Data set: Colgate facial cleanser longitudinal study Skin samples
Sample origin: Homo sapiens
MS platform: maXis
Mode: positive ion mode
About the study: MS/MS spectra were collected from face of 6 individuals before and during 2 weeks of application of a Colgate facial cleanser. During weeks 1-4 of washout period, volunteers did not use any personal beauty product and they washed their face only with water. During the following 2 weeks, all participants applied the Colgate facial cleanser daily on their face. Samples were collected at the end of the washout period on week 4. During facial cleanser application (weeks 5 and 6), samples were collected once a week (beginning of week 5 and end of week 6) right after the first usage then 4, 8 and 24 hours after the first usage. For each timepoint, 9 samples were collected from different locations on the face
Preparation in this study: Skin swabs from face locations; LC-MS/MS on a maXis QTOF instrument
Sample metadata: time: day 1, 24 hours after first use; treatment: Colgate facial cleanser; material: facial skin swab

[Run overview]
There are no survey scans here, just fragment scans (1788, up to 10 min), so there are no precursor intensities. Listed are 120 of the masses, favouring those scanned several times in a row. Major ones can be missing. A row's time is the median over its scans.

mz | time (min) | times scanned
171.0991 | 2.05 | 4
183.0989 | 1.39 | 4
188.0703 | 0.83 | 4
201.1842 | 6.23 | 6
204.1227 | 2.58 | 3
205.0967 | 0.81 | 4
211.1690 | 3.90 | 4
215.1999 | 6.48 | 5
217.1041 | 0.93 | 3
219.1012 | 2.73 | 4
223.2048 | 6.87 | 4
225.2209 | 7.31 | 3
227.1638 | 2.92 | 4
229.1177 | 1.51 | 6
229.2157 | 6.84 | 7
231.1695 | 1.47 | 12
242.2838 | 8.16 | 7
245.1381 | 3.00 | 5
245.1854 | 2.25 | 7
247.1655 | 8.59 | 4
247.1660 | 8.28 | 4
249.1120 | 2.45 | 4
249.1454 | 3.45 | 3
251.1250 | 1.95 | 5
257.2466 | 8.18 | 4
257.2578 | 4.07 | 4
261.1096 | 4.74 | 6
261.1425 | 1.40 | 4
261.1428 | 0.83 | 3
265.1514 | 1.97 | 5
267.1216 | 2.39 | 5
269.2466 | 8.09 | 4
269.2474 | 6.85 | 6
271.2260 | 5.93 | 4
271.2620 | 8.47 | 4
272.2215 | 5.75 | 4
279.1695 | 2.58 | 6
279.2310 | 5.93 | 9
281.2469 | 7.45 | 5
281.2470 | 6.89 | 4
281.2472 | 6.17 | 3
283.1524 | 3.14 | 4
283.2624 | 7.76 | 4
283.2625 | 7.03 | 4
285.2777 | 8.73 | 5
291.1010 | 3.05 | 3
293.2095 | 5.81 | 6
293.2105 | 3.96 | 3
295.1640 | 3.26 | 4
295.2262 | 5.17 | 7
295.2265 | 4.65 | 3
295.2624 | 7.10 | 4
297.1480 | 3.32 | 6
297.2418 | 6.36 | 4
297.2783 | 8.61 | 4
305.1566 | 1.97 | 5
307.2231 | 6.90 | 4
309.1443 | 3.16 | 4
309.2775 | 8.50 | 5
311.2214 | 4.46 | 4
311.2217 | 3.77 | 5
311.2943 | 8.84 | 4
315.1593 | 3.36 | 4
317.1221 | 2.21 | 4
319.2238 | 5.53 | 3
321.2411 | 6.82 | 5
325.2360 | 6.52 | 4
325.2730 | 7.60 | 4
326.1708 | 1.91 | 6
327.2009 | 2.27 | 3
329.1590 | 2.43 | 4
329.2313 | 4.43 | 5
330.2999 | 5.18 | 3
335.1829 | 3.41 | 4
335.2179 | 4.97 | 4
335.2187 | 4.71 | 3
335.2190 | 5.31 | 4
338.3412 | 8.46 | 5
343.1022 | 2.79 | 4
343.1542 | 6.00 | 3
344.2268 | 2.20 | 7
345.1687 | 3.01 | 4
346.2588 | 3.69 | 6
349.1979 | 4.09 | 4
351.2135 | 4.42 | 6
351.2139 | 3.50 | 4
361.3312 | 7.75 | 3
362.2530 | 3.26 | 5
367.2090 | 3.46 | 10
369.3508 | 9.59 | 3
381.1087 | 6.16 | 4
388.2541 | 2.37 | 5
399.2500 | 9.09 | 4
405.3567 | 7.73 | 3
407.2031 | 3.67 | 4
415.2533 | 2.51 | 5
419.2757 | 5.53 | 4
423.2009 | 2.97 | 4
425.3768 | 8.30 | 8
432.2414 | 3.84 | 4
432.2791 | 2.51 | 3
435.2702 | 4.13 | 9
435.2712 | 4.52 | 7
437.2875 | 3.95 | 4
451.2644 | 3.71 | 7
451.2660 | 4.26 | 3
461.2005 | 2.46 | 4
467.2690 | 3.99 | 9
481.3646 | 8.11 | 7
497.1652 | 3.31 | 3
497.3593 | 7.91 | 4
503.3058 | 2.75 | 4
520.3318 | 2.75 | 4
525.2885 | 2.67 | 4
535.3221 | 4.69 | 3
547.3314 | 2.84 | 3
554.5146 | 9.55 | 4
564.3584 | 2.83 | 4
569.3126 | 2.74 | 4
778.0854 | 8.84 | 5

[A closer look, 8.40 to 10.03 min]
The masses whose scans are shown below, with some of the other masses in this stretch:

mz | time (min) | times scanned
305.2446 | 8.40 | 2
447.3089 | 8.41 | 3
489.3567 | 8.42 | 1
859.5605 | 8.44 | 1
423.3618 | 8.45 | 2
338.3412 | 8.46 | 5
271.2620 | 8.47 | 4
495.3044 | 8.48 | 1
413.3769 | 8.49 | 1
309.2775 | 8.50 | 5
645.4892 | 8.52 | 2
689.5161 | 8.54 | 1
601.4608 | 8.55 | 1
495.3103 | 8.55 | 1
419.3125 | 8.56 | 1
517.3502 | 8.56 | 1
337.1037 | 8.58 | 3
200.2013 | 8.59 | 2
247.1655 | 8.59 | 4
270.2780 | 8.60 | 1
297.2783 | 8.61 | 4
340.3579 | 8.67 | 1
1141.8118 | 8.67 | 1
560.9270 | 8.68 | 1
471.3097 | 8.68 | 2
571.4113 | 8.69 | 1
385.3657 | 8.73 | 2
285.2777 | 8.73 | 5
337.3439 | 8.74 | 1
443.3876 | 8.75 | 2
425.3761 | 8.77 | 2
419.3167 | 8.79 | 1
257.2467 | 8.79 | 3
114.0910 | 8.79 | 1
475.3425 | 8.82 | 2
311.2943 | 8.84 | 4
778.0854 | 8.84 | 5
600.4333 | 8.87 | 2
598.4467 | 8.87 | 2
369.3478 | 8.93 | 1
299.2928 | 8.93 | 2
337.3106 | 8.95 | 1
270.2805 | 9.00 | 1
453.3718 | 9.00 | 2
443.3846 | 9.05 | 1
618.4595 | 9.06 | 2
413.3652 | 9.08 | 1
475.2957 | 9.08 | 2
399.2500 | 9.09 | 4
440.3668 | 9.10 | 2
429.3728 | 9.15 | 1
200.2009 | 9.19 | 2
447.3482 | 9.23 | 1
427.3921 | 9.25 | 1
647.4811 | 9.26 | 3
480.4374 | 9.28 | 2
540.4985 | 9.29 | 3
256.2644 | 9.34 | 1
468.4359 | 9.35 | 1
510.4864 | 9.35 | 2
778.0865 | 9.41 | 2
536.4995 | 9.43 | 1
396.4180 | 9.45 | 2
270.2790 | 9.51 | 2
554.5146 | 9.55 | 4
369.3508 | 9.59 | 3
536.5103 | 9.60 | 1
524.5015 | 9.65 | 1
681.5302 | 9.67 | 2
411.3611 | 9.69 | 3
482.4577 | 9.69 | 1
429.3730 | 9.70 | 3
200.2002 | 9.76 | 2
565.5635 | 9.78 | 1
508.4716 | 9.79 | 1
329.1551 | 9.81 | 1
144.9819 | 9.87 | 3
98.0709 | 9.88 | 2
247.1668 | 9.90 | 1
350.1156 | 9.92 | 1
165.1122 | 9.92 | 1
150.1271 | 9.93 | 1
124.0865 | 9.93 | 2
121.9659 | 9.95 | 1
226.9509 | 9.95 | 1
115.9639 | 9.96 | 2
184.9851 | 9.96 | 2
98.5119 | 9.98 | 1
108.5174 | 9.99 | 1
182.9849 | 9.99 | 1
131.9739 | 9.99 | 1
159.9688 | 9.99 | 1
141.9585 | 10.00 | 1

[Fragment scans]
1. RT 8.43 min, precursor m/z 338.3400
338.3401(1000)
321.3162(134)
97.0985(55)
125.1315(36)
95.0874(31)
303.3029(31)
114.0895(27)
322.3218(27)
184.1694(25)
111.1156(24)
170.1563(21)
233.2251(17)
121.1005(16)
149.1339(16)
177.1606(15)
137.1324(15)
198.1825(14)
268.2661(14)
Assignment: Likely the lipid FA 22:1 amide (C22H43NO, [M+H]+).
Assigned peaks: 111.1156: C8H15+ | 121.1005: C9H13+ | 125.1315: C9H17+ | 137.1324: C10H17+ | 184.1694: C11H22NO+ | 303.3029: C22H39+ (loss of H2O + NH3) | 321.3162: C22H41O+ (loss of NH3) | 338.3401: C22H44NO+ (precursor)

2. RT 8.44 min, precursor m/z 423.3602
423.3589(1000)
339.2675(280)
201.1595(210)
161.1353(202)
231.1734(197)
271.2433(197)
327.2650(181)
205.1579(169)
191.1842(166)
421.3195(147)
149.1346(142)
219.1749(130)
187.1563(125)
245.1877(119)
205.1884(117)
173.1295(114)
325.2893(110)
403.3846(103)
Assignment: Tentative composition C30H47O+.

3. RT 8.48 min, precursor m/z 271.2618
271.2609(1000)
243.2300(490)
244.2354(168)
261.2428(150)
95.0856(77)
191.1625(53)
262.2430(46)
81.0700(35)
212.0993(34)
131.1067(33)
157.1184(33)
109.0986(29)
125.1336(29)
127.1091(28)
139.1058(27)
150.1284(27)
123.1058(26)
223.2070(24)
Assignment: Likely formula C17H34O2 ([M+H]+, ion C17H35O2+). Class: Fatty Acyls.
Assigned peaks: 81.0700: C6H9+ | 95.0856: C7H11+ | 131.1067: C7H15O2+ | 243.2300: C15H31O2+ (loss of C2H4) | 271.2609: C17H35O2+ (precursor)

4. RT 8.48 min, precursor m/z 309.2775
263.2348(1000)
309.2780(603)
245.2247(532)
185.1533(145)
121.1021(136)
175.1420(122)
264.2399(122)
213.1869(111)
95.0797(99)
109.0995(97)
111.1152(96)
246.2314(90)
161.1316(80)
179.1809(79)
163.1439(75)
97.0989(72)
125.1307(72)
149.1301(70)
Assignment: Likely formula C20H36O2 ([M+H]+, ion C20H37O2+). Class: Fatty Acyls.
Assigned peaks: 109.0995: C8H13+ | 111.1152: C8H15+ | 125.1307: C9H17+ | 161.1316: C12H17+ | 185.1533: C11H21O2+ | 245.2247: C18H29+ | 263.2348: C18H31O+ (loss of C2H6O) | 309.2780: C20H37O2+ (precursor)

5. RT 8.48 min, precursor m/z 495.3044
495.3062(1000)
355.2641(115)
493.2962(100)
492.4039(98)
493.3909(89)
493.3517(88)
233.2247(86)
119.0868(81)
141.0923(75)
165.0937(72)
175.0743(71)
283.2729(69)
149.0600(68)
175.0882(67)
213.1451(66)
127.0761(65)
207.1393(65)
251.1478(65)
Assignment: Tentative composition C24H48O8P+. This scan alone may not settle the call.

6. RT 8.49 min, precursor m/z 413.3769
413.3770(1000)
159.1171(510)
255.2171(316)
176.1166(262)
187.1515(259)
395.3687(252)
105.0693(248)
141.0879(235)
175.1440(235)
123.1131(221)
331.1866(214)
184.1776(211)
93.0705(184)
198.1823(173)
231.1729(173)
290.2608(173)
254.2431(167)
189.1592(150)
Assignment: Ion formula C29H49O+; adduct and structure open.

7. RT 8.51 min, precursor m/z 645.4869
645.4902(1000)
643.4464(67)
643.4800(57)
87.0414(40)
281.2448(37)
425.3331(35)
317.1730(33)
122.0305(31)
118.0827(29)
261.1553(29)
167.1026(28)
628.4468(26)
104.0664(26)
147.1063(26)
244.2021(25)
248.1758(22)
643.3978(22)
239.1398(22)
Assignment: Tentative composition C34H70NaO9+. This ion alone may not settle the call.

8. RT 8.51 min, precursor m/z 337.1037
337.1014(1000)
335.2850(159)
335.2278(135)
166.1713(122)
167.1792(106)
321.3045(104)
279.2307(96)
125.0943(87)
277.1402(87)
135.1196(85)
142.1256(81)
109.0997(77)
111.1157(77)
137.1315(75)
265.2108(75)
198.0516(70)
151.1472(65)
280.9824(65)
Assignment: Tentative composition C18H18NaO5+. This scan alone may not settle the call.

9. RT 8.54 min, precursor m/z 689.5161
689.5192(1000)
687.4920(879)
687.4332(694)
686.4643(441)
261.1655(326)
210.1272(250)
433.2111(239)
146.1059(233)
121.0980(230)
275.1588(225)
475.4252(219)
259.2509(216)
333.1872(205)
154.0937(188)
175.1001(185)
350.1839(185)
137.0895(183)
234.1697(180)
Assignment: Ion formula C36H74NaO10+; adduct and structure open. This ion alone may not settle the call. Some main peaks are unassigned, so the spectrum may be mixed.

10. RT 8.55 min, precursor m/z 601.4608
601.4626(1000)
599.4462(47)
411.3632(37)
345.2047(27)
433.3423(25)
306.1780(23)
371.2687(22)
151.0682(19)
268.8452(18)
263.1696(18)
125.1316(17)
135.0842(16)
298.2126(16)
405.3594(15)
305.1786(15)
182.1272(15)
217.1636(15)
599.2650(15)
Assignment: Tentative composition C32H66NaO8+. This ion alone may not settle the call.

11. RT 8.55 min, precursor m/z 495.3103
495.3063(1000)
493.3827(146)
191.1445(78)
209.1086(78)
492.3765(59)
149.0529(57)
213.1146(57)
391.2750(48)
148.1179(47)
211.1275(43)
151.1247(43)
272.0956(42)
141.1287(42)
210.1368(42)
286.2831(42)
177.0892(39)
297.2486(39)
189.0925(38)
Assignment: Tentative composition C24H48O8P+. This scan alone may not settle the call.

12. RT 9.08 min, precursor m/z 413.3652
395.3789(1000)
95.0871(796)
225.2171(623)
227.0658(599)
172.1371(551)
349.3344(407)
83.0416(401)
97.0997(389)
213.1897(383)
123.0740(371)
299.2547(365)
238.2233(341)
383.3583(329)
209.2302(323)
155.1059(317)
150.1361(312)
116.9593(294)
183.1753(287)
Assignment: Low-mass fragments fit 97.0997 C7H13+.

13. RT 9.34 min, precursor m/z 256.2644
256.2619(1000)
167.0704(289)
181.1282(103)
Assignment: Ion formula C16H34NO+; adduct and structure open. This scan alone may not settle the call.

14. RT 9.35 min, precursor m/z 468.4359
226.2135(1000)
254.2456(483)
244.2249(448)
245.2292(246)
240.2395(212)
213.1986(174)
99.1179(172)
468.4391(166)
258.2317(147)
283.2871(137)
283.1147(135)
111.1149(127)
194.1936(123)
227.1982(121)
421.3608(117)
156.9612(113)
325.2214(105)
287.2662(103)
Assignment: Tentative composition C29H58NO3+. This scan alone may not settle the call. Some main peaks are unassigned, so the spectrum may be mixed.

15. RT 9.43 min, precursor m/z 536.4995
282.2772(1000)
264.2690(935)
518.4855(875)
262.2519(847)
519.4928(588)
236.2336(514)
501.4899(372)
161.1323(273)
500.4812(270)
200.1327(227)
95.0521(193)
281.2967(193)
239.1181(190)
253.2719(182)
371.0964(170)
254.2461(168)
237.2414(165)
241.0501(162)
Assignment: ceramide; Cer 34:2;O2; C34H65NO3; [M+H]+.
Assigned peaks: 161.1323: C12H17+ | 254.2461: C16H32NO+ | 262.2519: C18H32N+ | 264.2690: C18H34N+ | 282.2772: C18H36NO+ | 500.4812: C34H62NO+ (loss of 2 H2O)

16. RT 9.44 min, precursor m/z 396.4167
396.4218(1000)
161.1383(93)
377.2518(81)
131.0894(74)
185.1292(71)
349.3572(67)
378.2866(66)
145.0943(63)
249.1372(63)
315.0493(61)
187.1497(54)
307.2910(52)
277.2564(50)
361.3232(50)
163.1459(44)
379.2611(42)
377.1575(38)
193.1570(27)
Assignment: Tentative composition C26H54NO+. This scan alone may not settle the call.

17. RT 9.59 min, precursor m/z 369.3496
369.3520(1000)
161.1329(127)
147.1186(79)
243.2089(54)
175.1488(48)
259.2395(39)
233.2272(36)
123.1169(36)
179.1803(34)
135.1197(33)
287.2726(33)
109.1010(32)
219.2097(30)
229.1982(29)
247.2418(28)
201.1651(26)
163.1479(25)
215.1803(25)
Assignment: Tentatively Cholesterol, CC(C)CCCC(C)C1CCC2C3CC=C4CC(O)CCC4(C)C3CCC12C (C27H46O, [M+H-H2O]+). Class: Steroids and steroid derivatives.
Assigned peaks: 109.1010: C8H13+ | 123.1169: C9H15+ | 161.1329: C12H17+ | 163.1479: C12H19+ | 175.1488: C13H19+ | 215.1803: C16H23+ | 219.2097: C16H27+ | 233.2272: C17H29+ | 243.2089: C18H27+ | 247.2418: C18H31+ | 259.2395: C19H31+ | 287.2726: C21H35+ (loss of C6H10) | 369.3520: C27H45+ (precursor)
Possible structures for C27H46O [M+H-H2O]+ (probability): Cholesterol, CC(C)CCCC(C)C1CCC2C3CC=C4CC(O)CCC4(C)C3CCC12C (0.59) | none of these (0.41)

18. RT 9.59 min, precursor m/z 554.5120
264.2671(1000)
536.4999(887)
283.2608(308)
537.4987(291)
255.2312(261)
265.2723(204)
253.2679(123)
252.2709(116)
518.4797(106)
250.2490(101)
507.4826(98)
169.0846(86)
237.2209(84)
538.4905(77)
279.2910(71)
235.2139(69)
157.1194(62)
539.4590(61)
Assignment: Likely the lipid Cer 34:1;O3 (C34H67NO4, [M+H]+).
Assigned peaks: 169.0846: C9H13O3+ | 237.2209: C16H29O+ | 255.2312: C16H31O2+ | 264.2671: C18H34N+ | 283.2608: C18H35O2+ | 536.4999: C34H66NO3+ (loss of H2O)

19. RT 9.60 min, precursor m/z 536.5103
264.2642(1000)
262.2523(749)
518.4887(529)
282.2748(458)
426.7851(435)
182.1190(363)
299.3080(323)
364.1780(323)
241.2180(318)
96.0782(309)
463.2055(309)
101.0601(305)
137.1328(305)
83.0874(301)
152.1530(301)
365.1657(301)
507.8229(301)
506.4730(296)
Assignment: Low-mass fragments fit 137.1328 C10H17+, 101.0601 C5H9O2+.

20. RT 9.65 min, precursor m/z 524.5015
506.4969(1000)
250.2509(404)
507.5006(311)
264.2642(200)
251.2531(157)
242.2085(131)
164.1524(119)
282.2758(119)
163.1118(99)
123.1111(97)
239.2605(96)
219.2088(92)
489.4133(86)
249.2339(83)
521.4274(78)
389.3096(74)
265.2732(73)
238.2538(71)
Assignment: Ion formula C33H66NO3+; adduct and structure open. This scan alone may not settle the call.

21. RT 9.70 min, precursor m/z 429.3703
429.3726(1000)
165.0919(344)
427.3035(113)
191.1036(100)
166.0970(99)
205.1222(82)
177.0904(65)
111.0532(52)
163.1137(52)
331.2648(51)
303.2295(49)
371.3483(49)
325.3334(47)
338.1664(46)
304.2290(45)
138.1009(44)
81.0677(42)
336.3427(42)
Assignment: Ion formula C29H49O2+; adduct and structure open.

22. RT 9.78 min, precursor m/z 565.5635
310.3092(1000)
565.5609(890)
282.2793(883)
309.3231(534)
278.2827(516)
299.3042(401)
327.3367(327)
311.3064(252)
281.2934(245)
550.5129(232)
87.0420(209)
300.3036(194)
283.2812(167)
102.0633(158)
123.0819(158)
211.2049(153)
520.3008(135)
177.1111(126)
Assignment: Tentative composition C36H73N2O2+.
Assigned peaks: 211.2049: C14H27O+ | 278.2827: C19H36N+ | 281.2934: C18H37N2+ | 282.2793: C18H36NO+ | 299.3042: C18H39N2O+ | 309.3231: C20H41N2+ | 310.3092: C20H40NO+ | 311.3064: C19H39N2O+ | 327.3367: C20H43N2O+ | 565.5609: C36H73N2O2+ (precursor)
Possible structures for C36H72N2O2 [M+H]+ (probability): N-[2-(hexadecanoylamino)ethyl]octadecanamide, CCCCCCCCCCCCCCCCCC(=O)NCCNC(=O)CCCCCCCCCCCCCCC (0.37) | N-[4-(hexadecanoylamino)butyl]hexadecanamide, CCCCCCCCCCCCCCCC(=O)NCCCCNC(=O)CCCCCCCCCCCCCCC (0.05) | none of these (0.58)

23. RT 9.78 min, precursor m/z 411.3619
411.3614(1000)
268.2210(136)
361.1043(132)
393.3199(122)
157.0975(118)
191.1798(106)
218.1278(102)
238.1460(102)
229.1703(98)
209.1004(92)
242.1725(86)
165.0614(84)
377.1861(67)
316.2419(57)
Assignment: Tentative composition C29H47O+. This scan alone may not settle the call.

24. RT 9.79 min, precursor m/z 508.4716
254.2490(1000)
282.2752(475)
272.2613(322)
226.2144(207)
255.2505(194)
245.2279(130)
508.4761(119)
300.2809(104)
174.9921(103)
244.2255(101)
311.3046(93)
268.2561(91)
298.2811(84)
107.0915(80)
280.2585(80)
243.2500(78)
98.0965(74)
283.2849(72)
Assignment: Tentative composition C32H62NO3+. This scan alone may not settle the call.

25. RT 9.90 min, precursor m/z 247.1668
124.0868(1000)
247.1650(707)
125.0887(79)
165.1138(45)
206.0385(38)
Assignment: Tentative composition C12H19N6+. This scan alone may not settle the call.
Assigned peaks: 124.0868: C6H10N3+ | 165.1138: C8H13N4+ (loss of C4H6N2) | 247.1650: C12H19N6+ (precursor)

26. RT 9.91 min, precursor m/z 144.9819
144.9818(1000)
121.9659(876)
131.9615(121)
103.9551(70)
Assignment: Likely inorganic or metal-containing ion.

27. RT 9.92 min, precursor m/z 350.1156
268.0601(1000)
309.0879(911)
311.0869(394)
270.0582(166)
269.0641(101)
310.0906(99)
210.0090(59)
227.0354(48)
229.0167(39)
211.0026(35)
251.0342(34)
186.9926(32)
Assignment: Tentative composition C19H17ClN5+. This ion alone may not settle the call. Some main peaks are unassigned, so the spectrum may be mixed.

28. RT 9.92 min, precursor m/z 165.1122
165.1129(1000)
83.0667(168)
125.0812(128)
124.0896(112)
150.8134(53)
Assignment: Tentative composition C8H13N4+. This scan alone may not settle the call.

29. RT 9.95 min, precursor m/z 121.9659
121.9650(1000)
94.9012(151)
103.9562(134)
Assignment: Likely inorganic or metal-containing ion. This scan alone may not settle the call.

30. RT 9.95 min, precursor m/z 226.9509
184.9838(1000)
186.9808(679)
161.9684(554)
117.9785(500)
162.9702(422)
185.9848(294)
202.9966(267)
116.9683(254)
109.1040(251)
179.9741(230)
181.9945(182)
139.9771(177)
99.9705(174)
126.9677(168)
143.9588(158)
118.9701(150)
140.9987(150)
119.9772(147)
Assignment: Likely salt cluster ion. This scan alone may not settle the call.

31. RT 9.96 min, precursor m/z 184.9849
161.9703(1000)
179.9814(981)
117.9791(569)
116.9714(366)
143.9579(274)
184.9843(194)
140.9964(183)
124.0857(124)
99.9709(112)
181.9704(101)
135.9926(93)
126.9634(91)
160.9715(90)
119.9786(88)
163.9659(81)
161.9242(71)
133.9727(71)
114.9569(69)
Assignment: Likely inorganic or metal-containing ion.

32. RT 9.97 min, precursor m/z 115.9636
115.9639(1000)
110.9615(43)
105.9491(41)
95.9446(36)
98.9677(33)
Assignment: Likely inorganic or metal-containing ion. This scan alone may not settle the call.

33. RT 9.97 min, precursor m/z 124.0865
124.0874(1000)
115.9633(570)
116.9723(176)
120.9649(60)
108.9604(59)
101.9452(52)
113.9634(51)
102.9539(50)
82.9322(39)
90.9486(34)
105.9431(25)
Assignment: Tentative composition C6H10N3+.

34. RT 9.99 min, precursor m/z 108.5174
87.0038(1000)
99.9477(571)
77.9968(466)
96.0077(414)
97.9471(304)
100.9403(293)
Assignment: Likely inorganic or metal-containing ion. This scan alone may not settle the call.

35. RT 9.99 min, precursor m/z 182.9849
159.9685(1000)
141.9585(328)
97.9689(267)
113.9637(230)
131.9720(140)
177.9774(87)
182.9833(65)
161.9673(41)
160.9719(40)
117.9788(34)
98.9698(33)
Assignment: Likely inorganic or metal-containing ion.

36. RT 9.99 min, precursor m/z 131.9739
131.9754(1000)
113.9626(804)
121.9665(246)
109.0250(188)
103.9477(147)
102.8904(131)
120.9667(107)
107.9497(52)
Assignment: Likely inorganic or metal-containing ion.

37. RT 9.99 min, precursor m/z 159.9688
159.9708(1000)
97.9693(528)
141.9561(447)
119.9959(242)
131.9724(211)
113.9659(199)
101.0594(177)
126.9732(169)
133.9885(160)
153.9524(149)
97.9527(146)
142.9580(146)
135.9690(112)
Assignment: Tentative composition C4H2NO4S+. This scan alone may not settle the call.

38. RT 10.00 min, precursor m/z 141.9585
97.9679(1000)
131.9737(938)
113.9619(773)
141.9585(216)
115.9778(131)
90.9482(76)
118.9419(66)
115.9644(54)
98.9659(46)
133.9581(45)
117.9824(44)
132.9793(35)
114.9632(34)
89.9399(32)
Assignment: Likely inorganic or metal-containing ion.

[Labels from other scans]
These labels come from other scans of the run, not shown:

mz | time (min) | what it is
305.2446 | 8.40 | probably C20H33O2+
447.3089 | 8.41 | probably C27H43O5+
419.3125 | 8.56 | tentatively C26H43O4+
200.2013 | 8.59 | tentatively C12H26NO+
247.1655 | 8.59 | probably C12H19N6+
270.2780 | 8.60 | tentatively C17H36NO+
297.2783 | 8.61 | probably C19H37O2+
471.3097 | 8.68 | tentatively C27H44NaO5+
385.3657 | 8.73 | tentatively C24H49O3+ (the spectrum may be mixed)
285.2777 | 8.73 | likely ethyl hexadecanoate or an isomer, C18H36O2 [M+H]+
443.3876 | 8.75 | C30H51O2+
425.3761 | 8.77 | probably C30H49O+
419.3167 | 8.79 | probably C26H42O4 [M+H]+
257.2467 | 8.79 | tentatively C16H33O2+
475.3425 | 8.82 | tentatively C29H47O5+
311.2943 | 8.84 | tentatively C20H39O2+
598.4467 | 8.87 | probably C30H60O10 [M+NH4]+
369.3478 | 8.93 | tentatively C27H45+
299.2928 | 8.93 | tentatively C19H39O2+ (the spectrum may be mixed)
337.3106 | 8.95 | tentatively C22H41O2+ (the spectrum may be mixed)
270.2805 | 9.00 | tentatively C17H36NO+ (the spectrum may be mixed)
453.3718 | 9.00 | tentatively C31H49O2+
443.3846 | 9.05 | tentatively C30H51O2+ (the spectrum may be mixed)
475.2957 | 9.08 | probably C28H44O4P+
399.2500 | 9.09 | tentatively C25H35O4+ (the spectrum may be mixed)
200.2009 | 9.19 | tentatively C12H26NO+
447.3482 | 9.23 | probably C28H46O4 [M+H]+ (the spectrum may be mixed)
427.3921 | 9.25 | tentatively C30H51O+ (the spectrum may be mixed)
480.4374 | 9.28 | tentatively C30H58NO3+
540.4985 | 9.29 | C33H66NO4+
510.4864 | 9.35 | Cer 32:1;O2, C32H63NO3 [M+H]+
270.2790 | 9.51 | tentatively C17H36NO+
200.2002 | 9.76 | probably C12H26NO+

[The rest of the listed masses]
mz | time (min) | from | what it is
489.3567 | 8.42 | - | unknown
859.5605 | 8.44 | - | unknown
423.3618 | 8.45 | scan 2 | tentatively C30H47O+
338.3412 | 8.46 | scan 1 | likely FA 22:1 amide, C22H43NO [M+H]+, usually a lab contaminant
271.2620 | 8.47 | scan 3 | probably C17H34O2 [M+H]+
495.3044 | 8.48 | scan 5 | tentatively C24H48O8P+
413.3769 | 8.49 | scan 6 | probably C29H49O+
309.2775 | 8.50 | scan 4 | probably C20H36O2 [M+H]+
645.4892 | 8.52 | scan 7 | tentatively C34H70NaO9+
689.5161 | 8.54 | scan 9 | probably C36H74NaO10+ (the spectrum may be mixed)
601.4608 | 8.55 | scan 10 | tentatively C32H66NaO8+
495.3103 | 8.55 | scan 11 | tentatively C24H48O8P+
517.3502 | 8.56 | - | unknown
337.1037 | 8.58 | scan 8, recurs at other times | tentatively C18H18NaO5+ (perhaps background, or a peak's tail)
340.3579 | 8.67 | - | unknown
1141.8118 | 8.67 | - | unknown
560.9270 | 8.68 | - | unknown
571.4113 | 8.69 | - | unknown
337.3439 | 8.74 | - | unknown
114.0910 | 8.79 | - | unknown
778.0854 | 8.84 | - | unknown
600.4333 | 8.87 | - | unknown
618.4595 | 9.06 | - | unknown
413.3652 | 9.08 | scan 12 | unknown
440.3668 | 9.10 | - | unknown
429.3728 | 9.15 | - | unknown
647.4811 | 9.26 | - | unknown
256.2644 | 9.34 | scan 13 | probably C16H34NO+
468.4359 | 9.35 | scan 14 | tentatively C29H58NO3+ (the spectrum may be mixed)
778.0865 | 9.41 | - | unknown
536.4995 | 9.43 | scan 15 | Cer 34:2;O2, C34H65NO3 [M+H]+
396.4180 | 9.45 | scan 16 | tentatively C26H54NO+
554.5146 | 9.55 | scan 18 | likely Cer 34:1;O3, C34H67NO4 [M+H]+
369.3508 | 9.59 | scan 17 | tentatively Cholesterol, C27H46O [M+H-H2O]+
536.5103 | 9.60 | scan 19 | unknown
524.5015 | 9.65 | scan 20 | probably C33H66NO3+
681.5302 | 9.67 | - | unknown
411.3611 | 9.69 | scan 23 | tentatively C29H47O+
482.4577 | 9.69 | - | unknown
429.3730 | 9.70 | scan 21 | probably C29H49O2+
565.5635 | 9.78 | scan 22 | tentatively C36H73N2O2+
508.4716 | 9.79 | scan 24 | tentatively C32H62NO3+
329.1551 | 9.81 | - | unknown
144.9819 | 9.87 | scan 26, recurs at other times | probably an inorganic or metal-containing ion (perhaps background, or a peak's tail)
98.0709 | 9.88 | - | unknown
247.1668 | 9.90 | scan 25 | tentatively C12H19N6+
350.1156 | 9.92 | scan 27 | tentatively C19H17ClN5+ (the spectrum may be mixed)
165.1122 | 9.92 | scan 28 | tentatively C8H13N4+
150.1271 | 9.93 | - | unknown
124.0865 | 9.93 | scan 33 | tentatively C6H10N3+
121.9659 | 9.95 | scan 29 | probably an inorganic or metal-containing ion
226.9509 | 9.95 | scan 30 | probably a salt cluster ion
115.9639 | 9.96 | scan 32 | probably an inorganic or metal-containing ion
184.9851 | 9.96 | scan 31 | probably an inorganic or metal-containing ion
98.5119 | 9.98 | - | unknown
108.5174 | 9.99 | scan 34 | probably an inorganic or metal-containing ion
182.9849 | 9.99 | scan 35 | probably an inorganic or metal-containing ion
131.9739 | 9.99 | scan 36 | probably an inorganic or metal-containing ion
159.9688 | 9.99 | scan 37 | tentatively C4H2NO4S+
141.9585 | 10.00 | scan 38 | probably an inorganic or metal-containing ion